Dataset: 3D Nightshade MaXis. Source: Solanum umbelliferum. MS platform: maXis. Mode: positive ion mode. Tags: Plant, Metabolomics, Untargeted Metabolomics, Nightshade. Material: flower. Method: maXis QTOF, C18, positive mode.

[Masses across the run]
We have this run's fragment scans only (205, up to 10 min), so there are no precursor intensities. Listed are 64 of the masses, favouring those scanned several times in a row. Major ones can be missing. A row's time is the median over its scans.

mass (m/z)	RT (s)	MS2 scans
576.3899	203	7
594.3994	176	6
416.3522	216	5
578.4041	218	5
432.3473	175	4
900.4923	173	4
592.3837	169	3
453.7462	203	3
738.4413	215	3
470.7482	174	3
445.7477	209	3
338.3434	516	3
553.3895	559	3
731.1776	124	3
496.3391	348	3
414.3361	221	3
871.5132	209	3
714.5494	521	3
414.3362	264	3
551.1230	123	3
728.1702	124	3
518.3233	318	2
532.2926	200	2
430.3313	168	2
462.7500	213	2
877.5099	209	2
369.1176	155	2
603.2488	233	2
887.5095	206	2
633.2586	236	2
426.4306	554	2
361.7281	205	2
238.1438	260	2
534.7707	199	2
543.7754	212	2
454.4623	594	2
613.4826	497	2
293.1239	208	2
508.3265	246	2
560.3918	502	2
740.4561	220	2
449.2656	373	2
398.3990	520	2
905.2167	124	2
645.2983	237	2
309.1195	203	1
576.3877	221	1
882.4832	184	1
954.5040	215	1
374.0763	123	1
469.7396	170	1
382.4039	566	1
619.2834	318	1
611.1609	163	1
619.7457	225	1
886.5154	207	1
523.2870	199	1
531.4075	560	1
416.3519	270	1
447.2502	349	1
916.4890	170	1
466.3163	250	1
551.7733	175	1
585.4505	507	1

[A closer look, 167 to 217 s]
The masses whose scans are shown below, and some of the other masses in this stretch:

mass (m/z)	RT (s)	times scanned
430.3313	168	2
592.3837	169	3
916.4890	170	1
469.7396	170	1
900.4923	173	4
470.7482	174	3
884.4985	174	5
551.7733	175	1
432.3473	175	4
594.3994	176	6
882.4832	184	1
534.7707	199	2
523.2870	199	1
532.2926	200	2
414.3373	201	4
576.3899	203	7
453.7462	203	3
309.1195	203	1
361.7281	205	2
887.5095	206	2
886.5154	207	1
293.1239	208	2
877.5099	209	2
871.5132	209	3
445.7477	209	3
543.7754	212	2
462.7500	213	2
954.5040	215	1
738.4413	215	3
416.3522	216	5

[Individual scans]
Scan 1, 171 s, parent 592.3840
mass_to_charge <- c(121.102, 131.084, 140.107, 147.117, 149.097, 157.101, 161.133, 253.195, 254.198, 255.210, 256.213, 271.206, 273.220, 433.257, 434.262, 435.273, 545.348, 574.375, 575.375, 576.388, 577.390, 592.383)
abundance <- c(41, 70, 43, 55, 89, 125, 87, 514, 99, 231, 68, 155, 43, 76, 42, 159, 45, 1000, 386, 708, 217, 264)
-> Ion C33H54NO8+, likely [M+H]+ of C33H53NO8; structure open. Confidence 0.73. Class: Steroids and steroid derivatives.
Annotated peaks: 121.102: C9H13+; 131.084: C10H11+; 140.107: C8H14NO+; 149.097: C10H13O+; 157.101: C12H13+; 161.133: C12H17+; 253.195: C19H25+; 255.210: C19H27+; 271.206: C19H27O+; 273.220: C19H29O+; 433.257: C25H37O6+; 435.273: C25H39O6+; 545.348: C32H49O7+ (CH5NO lost); 574.375: C33H52NO7+ (H2O lost); 592.383: precursor

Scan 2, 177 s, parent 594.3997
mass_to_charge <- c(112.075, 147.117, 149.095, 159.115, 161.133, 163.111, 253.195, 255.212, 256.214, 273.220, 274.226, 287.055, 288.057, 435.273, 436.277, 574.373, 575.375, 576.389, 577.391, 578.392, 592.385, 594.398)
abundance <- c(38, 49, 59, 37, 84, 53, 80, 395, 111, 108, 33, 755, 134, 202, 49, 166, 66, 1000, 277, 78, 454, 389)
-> Ion C33H56NO8+, likely [M+H]+ of C33H55NO8; structure open. This scan alone may not settle the call. Confidence 0.87.
Structure candidates for C33H55NO8 [M+H]+, most likely first: CC1CNC2(OC3CC4C5CCC6CC(OC7OC(CO)C(O)C(O)C7O)CCC6(C)C5CCC4(C)C3C2C)C(O)C1 (in silico): 0.16; none of these: 0.84
Annotated peaks: 149.095: C10H13O+; 161.133: C12H17+; 163.111: C11H15O+; 253.195: C19H25+; 255.212: C19H27+; 273.220: C19H29O+; 287.055: C15H11O6+; 435.273: C25H39O6+; 576.389: C33H54NO7+ (H2O lost); 594.398: precursor

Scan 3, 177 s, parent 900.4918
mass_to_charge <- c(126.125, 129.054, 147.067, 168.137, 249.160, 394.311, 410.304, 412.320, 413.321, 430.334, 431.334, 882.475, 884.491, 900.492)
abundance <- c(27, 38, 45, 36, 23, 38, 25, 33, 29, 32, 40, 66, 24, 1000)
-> Ion C45H74NO17+, likely [M+H]+ of C45H73NO17; structure open. Confidence 0.94. Class: Steroids and steroid derivatives.
Structure candidates for C45H73NO17 [M+H]+, most likely first: Robeneoside B, CC1CCC2(NC1)OC1CC3C4CC=C5CC(OC6OC(CO)C(O)C(OC7OC(CO)C(O)C(O)C7O)C6OC6OC(C)C(O)C(O)C6O)CCC5(C)C4CC(O)C3(C)C1C2C: 0.13; CC1CCC2(NC1)OC1CC3C4CC=C5CC(OC6OC(CO)C(O)C(OOC7OC(CO)C(O)C(O)C7O)C6OC6OC(C)C(O)C(O)C6O)CCC5(C)C4CCC3(C)C1C2C: 0.04; CC1CCC2(NC1)OC1C(O)C3C4CC=C5CC(OC6OC(CO)C(O)C(OC7OC(CO)C(O)C(O)C7O)C6OC6OC(C)C(O)C(O)C6O)CCC5(C)C4CCC3(C)C1C2C (in silico): 0.03; none of these: 0.80
Annotated peaks: 129.054: C6H9O3+; 394.311: C27H40NO+; 410.304: C27H40NO2+; 412.320: C27H42NO2+; 413.321: C31H41+; 430.334: C27H44NO3+; 900.492: precursor

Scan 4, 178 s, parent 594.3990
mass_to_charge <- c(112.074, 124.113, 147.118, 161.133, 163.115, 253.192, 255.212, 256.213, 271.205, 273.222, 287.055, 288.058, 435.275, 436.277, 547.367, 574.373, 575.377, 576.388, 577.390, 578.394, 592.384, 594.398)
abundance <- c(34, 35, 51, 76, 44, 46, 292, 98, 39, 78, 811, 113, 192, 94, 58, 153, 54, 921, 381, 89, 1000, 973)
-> Ion formula probably C33H56NO8+. Confidence 0.85. Class: Steroids and steroid derivatives.
Annotated peaks: 161.133: C12H17+; 255.212: C19H27+; 273.222: C19H29O+; 287.055: C15H11O6+; 435.275: C25H39O6+; 547.367: C32H51O7+ (CH5NO lost); 576.388: C33H54NO7+ (H2O lost); 594.398: precursor

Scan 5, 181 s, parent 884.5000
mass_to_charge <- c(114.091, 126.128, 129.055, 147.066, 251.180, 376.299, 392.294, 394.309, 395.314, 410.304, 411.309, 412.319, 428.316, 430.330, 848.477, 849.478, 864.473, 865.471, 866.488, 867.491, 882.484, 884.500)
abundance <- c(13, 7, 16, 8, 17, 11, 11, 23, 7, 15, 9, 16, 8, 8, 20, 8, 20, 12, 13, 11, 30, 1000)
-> Ion C45H74NO16+, likely [M+H]+ of C45H73NO16; structure open. Confidence 0.94. Class: Steroids and steroid derivatives.
Structure candidates for C45H73NO16 [M+H]+, most likely first: CC1CCC2(NC1)OC1CC3C4CC=C5CC(OC6OC(CO)C(OC7OC(C)C(O)C(O)C7O)C(O)C6OC6OC(C)C(O)C(O)C6O)CCC5(C)C4CC(O)C3(C)C1C2C: 0.12; CC1CCC2(NC1)OC1CC3C4CC=C5CC(OC6OC(CO)C(O)C(O)C6OC6OC(C)C(OC7OC(C)C(O)C(O)C7O)C(O)C6O)CCC5(C)C4CC(O)C3(C)C1C2C: 0.07; CC1CCC2(NC1)OC1CC3C4CC=C5CC(OC6OC(CO)C(O)C(OC7OC(C)C(O)C(O)C7O)C6OC6OC(C)C(O)C(O)C6O)CCC5(C)C4CC(O)C3(C)C1C2C (in silico): 0.04; none of these: 0.77
Annotated peaks: 114.091: C6H12NO+; 126.128: C8H16N+; 129.055: C6H9O3+; 147.066: C6H11O4+; 251.180: C19H23+; 376.299: C27H38N+; 392.294: C27H38NO+; 394.309: C27H40NO+; 410.304: C27H40NO2+; 411.309: C24H43O5+; 412.319: C27H42NO2+; 428.316: C27H42NO3+; 430.330: C27H44NO3+; 848.477: C45H70NO14+ (2 H2O lost); 866.488: C45H72NO15+ (H2O lost); 884.500: precursor

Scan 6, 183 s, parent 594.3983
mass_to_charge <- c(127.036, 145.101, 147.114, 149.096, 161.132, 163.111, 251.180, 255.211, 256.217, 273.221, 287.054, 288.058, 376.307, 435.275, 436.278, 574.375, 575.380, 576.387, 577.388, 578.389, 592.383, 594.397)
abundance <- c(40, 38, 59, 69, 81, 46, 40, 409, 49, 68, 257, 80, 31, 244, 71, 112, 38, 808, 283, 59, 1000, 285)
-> Ion C33H56NO8+, likely [M+H]+ of C33H55NO8; structure open. Confidence 0.89. Class: Steroids and steroid derivatives.
Structure candidates for C33H55NO8 [M+H]+, most likely first: CC1CNC2(OC3CC4C5CCC6CC(OC7OC(CO)C(O)C(O)C7O)CCC6(C)C5CCC4(C)C3C2C)C(O)C1 (in silico): 0.18; none of these: 0.82
Annotated peaks: 149.096: C10H13O+; 161.132: C12H17+; 163.111: C11H15O+; 255.211: C19H27+; 273.221: C19H29O+; 287.054: C15H11O6+; 435.275: C25H39O6+; 576.387: C33H54NO7+ (H2O lost); 594.397: precursor

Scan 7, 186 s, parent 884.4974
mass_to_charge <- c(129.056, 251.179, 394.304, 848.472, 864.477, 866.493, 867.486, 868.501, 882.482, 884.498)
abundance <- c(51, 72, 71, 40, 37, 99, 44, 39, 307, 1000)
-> Ion formula probably C45H74NO16+.

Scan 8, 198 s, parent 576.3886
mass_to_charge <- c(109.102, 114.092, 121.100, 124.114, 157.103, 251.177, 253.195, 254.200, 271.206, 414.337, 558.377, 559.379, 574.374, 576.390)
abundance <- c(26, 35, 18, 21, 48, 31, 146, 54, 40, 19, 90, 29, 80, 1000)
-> Tentatively 3beta-{O-glucopyranosyloxy}-22alphaN-spirosol-5-ene, CC1CCC2(NC1)OC1CC3C4CC=C5CC(OC6OC(CO)C(O)C(O)C6O)CCC5(C)C4CCC3(C)C1C2C or a related isomer (C33H53NO7, [M+H]+). Confidence 0.53.
Annotated peaks: 109.102: C8H13+; 114.092: C6H12NO+; 121.100: C9H13+; 251.177: C19H23+; 253.195: C19H25+; 271.206: C19H27O+; 414.337: C27H44NO2+; 558.377: C33H52NO6+ (H2O lost); 576.390: precursor

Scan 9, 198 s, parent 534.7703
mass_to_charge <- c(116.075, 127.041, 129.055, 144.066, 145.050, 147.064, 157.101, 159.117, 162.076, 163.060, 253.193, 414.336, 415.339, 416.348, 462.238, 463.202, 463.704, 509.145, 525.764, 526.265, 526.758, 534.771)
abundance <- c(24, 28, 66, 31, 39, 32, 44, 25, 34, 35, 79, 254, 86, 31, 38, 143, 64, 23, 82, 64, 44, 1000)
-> Low-mass fragments fit 159.117 C12H15+, 157.101 C12H13+. No formula scored well. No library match.

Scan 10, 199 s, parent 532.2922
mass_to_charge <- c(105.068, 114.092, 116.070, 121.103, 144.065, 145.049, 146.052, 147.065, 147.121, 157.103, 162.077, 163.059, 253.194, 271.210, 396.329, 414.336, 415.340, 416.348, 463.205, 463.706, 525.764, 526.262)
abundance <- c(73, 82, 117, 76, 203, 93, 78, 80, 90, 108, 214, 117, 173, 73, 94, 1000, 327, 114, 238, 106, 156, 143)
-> Low-mass fragments fit 116.070 C5H10NO2+, 114.092 C6H12NO+. No formula scored well. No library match.

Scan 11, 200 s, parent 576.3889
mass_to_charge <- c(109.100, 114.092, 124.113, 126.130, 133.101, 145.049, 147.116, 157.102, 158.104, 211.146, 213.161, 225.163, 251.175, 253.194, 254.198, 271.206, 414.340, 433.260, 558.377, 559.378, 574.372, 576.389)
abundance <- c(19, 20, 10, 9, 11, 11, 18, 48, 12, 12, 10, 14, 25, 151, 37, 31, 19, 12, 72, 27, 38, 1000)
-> Tentatively 3beta-{O-glucopyranosyloxy}-22alphaN-spirosol-5-ene, CC1CCC2(NC1)OC1CC3C4CC=C5CC(OC6OC(CO)C(O)C(O)C6O)CCC5(C)C4CCC3(C)C1C2C or a related isomer (C33H53NO7, [M+H]+). Confidence 0.54. Class: Steroids and steroid derivatives.
Annotated peaks: 109.100: C8H13+; 114.092: C6H12NO+; 124.113: C8H14N+; 133.101: C10H13+; 145.049: C6H9O4+; 157.102: C12H13+; 211.146: C16H19+; 225.163: C17H21+; 253.194: C19H25+; 271.206: C19H27O+; 433.260: C25H37O6+; 558.377: C33H52NO6+ (H2O lost); 576.389: precursor

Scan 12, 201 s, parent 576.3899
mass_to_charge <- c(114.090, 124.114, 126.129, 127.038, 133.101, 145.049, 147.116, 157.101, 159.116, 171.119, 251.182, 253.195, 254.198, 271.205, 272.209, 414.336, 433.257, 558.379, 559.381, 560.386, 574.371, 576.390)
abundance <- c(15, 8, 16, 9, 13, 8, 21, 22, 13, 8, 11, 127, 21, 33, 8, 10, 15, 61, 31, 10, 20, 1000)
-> Ion formula probably C33H54NO7+. Confidence 0.69.
Structure candidates for C33H53NO7 [M+H]+, most likely first: 3beta-{O-glucopyranosyloxy}-22alphaN-spirosol-5-ene, CC1CCC2(NC1)OC1CC3C4CC=C5CC(OC6OC(CO)C(O)C(O)C6O)CCC5(C)C4CCC3(C)C1C2C: 0.50; none of these: 0.50
Annotated peaks: 114.090: C6H12NO+; 126.129: C8H16N+; 127.038: C6H7O3+; 133.101: C10H13+; 145.049: C6H9O4+; 157.101: C12H13+; 159.116: C12H15+; 253.195: C19H25+; 271.205: C19H27O+; 414.336: C27H44NO2+; 433.257: C25H37O6+; 558.379: C33H52NO6+ (H2O lost); 576.390: precursor

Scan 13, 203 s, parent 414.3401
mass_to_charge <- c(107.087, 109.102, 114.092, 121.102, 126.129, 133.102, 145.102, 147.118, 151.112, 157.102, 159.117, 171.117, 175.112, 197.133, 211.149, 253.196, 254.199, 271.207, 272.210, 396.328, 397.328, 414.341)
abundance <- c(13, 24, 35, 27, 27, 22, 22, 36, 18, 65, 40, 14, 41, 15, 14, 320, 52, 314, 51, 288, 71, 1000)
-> Mass differences fit H2O to 396.328. Low-mass fragments fit 159.117 C12H15+, 157.102 C12H13+, 145.102 C11H13+, 133.102 C10H13+, 126.129 C8H16N+, 121.102 C9H13+, 114.092 C6H12NO+, 109.102 C8H13+. Tentative formulas, best first: C24H48NO2S+ 0.25. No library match.

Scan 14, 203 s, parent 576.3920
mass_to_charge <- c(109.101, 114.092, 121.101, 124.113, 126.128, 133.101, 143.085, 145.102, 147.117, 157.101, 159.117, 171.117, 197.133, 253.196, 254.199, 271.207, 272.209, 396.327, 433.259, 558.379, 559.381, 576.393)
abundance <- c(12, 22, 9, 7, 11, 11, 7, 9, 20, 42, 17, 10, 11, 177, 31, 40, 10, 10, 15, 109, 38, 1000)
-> Tentatively 3beta-{O-glucopyranosyloxy}-22alphaN-spirosol-5-ene, CC1CCC2(NC1)OC1CC3C4CC=C5CC(OC6OC(CO)C(O)C(O)C6O)CCC5(C)C4CCC3(C)C1C2C or a related isomer (C33H53NO7, [M+H]+). Confidence 0.51.
Annotated peaks: 109.101: C8H13+; 114.092: C6H12NO+; 121.101: C9H13+; 126.128: C8H16N+; 133.101: C10H13+; 143.085: C11H11+; 145.102: C11H13+; 157.101: C12H13+; 159.117: C12H15+; 171.117: C13H15+; 197.133: C15H17+; 253.196: C19H25+; 271.207: C19H27O+; 396.327: C27H42NO+; 433.259: C25H37O6+; 558.379: C33H52NO6+ (H2O lost); 576.393: precursor

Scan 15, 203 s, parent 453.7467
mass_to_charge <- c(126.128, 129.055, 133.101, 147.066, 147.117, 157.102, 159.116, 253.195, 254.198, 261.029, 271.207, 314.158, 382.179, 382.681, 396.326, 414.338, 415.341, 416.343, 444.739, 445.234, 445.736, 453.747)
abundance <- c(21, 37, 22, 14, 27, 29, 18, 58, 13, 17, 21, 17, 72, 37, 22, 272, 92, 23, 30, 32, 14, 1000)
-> Low-mass fragments fit 157.102 C12H13+, 133.101 C10H13+, 126.128 C8H16N+. No formula scored well. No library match.

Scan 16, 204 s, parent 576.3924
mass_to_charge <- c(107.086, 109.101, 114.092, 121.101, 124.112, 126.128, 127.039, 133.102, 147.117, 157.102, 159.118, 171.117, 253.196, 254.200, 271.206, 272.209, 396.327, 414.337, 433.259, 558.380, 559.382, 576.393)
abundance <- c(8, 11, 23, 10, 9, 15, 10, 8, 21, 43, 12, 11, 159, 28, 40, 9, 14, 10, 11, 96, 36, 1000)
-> Tentatively 3beta-{O-glucopyranosyloxy}-22alphaN-spirosol-5-ene, CC1CCC2(NC1)OC1CC3C4CC=C5CC(OC6OC(CO)C(O)C(O)C6O)CCC5(C)C4CCC3(C)C1C2C or a related isomer (C33H53NO7, [M+H]+). Confidence 0.51.
Annotated peaks: 107.086: C8H11+; 109.101: C8H13+; 114.092: C6H12NO+; 121.101: C9H13+; 124.112: C8H14N+; 126.128: C8H16N+; 127.039: C6H7O3+; 133.102: C10H13+; 157.102: C12H13+; 159.118: C12H15+; 171.117: C13H15+; 253.196: C19H25+; 271.206: C19H27O+; 396.327: C27H42NO+; 414.337: C27H44NO2+; 433.259: C25H37O6+; 558.380: C33H52NO6+ (H2O lost); 576.393: precursor

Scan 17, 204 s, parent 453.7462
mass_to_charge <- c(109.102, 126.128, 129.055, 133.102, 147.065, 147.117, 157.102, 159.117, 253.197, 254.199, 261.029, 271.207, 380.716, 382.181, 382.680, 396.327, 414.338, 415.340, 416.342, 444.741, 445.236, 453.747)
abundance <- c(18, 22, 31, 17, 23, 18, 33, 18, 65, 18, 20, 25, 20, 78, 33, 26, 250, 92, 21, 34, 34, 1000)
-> Low-mass fragments fit 159.117 C12H15+, 157.102 C12H13+, 133.102 C10H13+, 126.128 C8H16N+, 109.102 C8H13+. No formula scored well. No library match.

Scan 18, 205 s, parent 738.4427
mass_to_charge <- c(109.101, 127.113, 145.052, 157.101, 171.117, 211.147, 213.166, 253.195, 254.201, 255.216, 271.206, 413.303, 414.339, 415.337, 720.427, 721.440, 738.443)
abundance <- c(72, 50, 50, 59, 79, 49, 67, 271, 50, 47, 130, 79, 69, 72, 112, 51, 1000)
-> Ion formula probably C39H64NO12+. This scan alone may not settle the call. Confidence 0.62.
Structure candidates for C39H63NO12 [M+H]+, most likely first: CC1CCC2(NC1)OC1CC3C4CC=C5CC(OC6OC(CO)C(O)C(OC7OC(CO)C(O)C(O)C7O)C6O)CCC5(C)C4CCC3(C)C1C2C: 0.08; CC1CCC2(NC1)OC1CC3C4CC=C5CC(OC6OC(CO)C(OC7OC(CO)C(O)C(O)C7O)C(O)C6O)CCC5(C)C4CCC3(C)C1C2C (in silico): 0.04; none of these: 0.88
Annotated peaks: 109.101: C8H13+; 127.113: C8H15O+; 157.101: C12H13+; 171.117: C13H15+; 211.147: C16H19+; 253.195: C19H25+; 271.206: C19H27O+; 413.303: C27H41O3+; 414.339: C27H44NO2+; 720.427: C39H62NO11+ (H2O lost); 738.443: precursor

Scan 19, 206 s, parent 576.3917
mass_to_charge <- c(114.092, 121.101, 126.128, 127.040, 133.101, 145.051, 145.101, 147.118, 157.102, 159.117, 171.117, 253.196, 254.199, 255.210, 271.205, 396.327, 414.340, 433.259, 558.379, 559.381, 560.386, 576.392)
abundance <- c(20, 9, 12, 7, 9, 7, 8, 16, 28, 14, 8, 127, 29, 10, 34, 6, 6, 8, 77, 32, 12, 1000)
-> Tentatively 3beta-{O-glucopyranosyloxy}-22alphaN-spirosol-5-ene, CC1CCC2(NC1)OC1CC3C4CC=C5CC(OC6OC(CO)C(O)C(O)C6O)CCC5(C)C4CCC3(C)C1C2C or a related isomer (C33H53NO7, [M+H]+). Confidence 0.57.
Annotated peaks: 114.092: C6H12NO+; 121.101: C9H13+; 126.128: C8H16N+; 127.040: C6H7O3+; 133.101: C10H13+; 145.051: C6H9O4+; 145.101: C11H13+; 157.102: C12H13+; 159.117: C12H15+; 171.117: C13H15+; 253.196: C19H25+; 255.210: C19H27+; 271.205: C19H27O+; 396.327: C27H42NO+; 433.259: C25H37O6+; 558.379: C33H52NO6+ (H2O lost); 576.392: precursor

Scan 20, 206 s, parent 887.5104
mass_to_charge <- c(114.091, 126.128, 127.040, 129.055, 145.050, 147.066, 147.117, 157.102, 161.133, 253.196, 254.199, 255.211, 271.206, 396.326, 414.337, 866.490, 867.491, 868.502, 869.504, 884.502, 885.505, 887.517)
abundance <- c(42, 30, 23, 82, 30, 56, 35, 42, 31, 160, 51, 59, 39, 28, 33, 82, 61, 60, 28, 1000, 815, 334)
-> Ion formula probably C45H76NO16+. The selected precursor is its M+1 isotope peak.

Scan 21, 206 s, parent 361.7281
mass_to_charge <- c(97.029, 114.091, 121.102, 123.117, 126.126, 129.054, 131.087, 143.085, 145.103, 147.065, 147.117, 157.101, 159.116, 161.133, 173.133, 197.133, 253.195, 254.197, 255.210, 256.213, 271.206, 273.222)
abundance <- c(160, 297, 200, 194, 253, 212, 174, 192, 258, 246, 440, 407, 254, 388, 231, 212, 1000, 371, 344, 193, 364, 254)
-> Low-mass fragments fit 161.133 C12H17+, 157.101 C12H13+, 123.117 C9H15+, 121.102 C9H13+, 97.029 C5H5O2+. No formula scored well. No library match.

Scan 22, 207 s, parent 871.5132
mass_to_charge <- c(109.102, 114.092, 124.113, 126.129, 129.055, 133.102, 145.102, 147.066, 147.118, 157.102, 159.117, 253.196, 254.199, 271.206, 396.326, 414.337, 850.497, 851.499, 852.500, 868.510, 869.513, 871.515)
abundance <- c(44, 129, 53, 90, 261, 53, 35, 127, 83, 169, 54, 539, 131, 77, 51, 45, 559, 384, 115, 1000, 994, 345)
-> Low-mass fragments fit 159.117 C12H15+, 157.102 C12H13+, 133.102 C10H13+, 126.129 C8H16N+, 124.113 C8H14N+, 114.092 C6H12NO+. No formula scored well. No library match.

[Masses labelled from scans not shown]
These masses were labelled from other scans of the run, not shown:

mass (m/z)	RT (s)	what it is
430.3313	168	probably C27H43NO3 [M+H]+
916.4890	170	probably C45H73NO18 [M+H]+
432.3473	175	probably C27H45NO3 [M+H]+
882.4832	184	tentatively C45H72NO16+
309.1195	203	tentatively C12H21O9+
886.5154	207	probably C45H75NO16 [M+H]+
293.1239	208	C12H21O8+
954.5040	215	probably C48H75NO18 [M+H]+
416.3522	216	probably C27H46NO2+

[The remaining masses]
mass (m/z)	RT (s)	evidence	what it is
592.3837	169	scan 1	probably C33H53NO8 [M+H]+
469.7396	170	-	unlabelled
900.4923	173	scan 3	probably C45H73NO17 [M+H]+
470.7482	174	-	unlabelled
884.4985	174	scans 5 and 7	probably C45H73NO16 [M+H]+
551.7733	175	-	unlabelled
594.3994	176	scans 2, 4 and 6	probably C33H55NO8 [M+H]+
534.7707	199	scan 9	unlabelled
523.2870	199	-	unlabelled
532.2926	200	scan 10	unlabelled
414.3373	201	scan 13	unlabelled
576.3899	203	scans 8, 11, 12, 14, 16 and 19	tentatively 3beta-{O-glucopyranosyloxy}-22alphaN-spirosol-5-ene or an isomer, C33H53NO7 [M+H]+
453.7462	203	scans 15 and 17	unlabelled
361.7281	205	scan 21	unlabelled
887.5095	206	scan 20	perhaps an isotope peak of C45H76NO16+
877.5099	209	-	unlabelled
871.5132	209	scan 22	unlabelled
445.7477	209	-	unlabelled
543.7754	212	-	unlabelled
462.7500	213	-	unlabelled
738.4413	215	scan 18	tentatively C39H64NO12+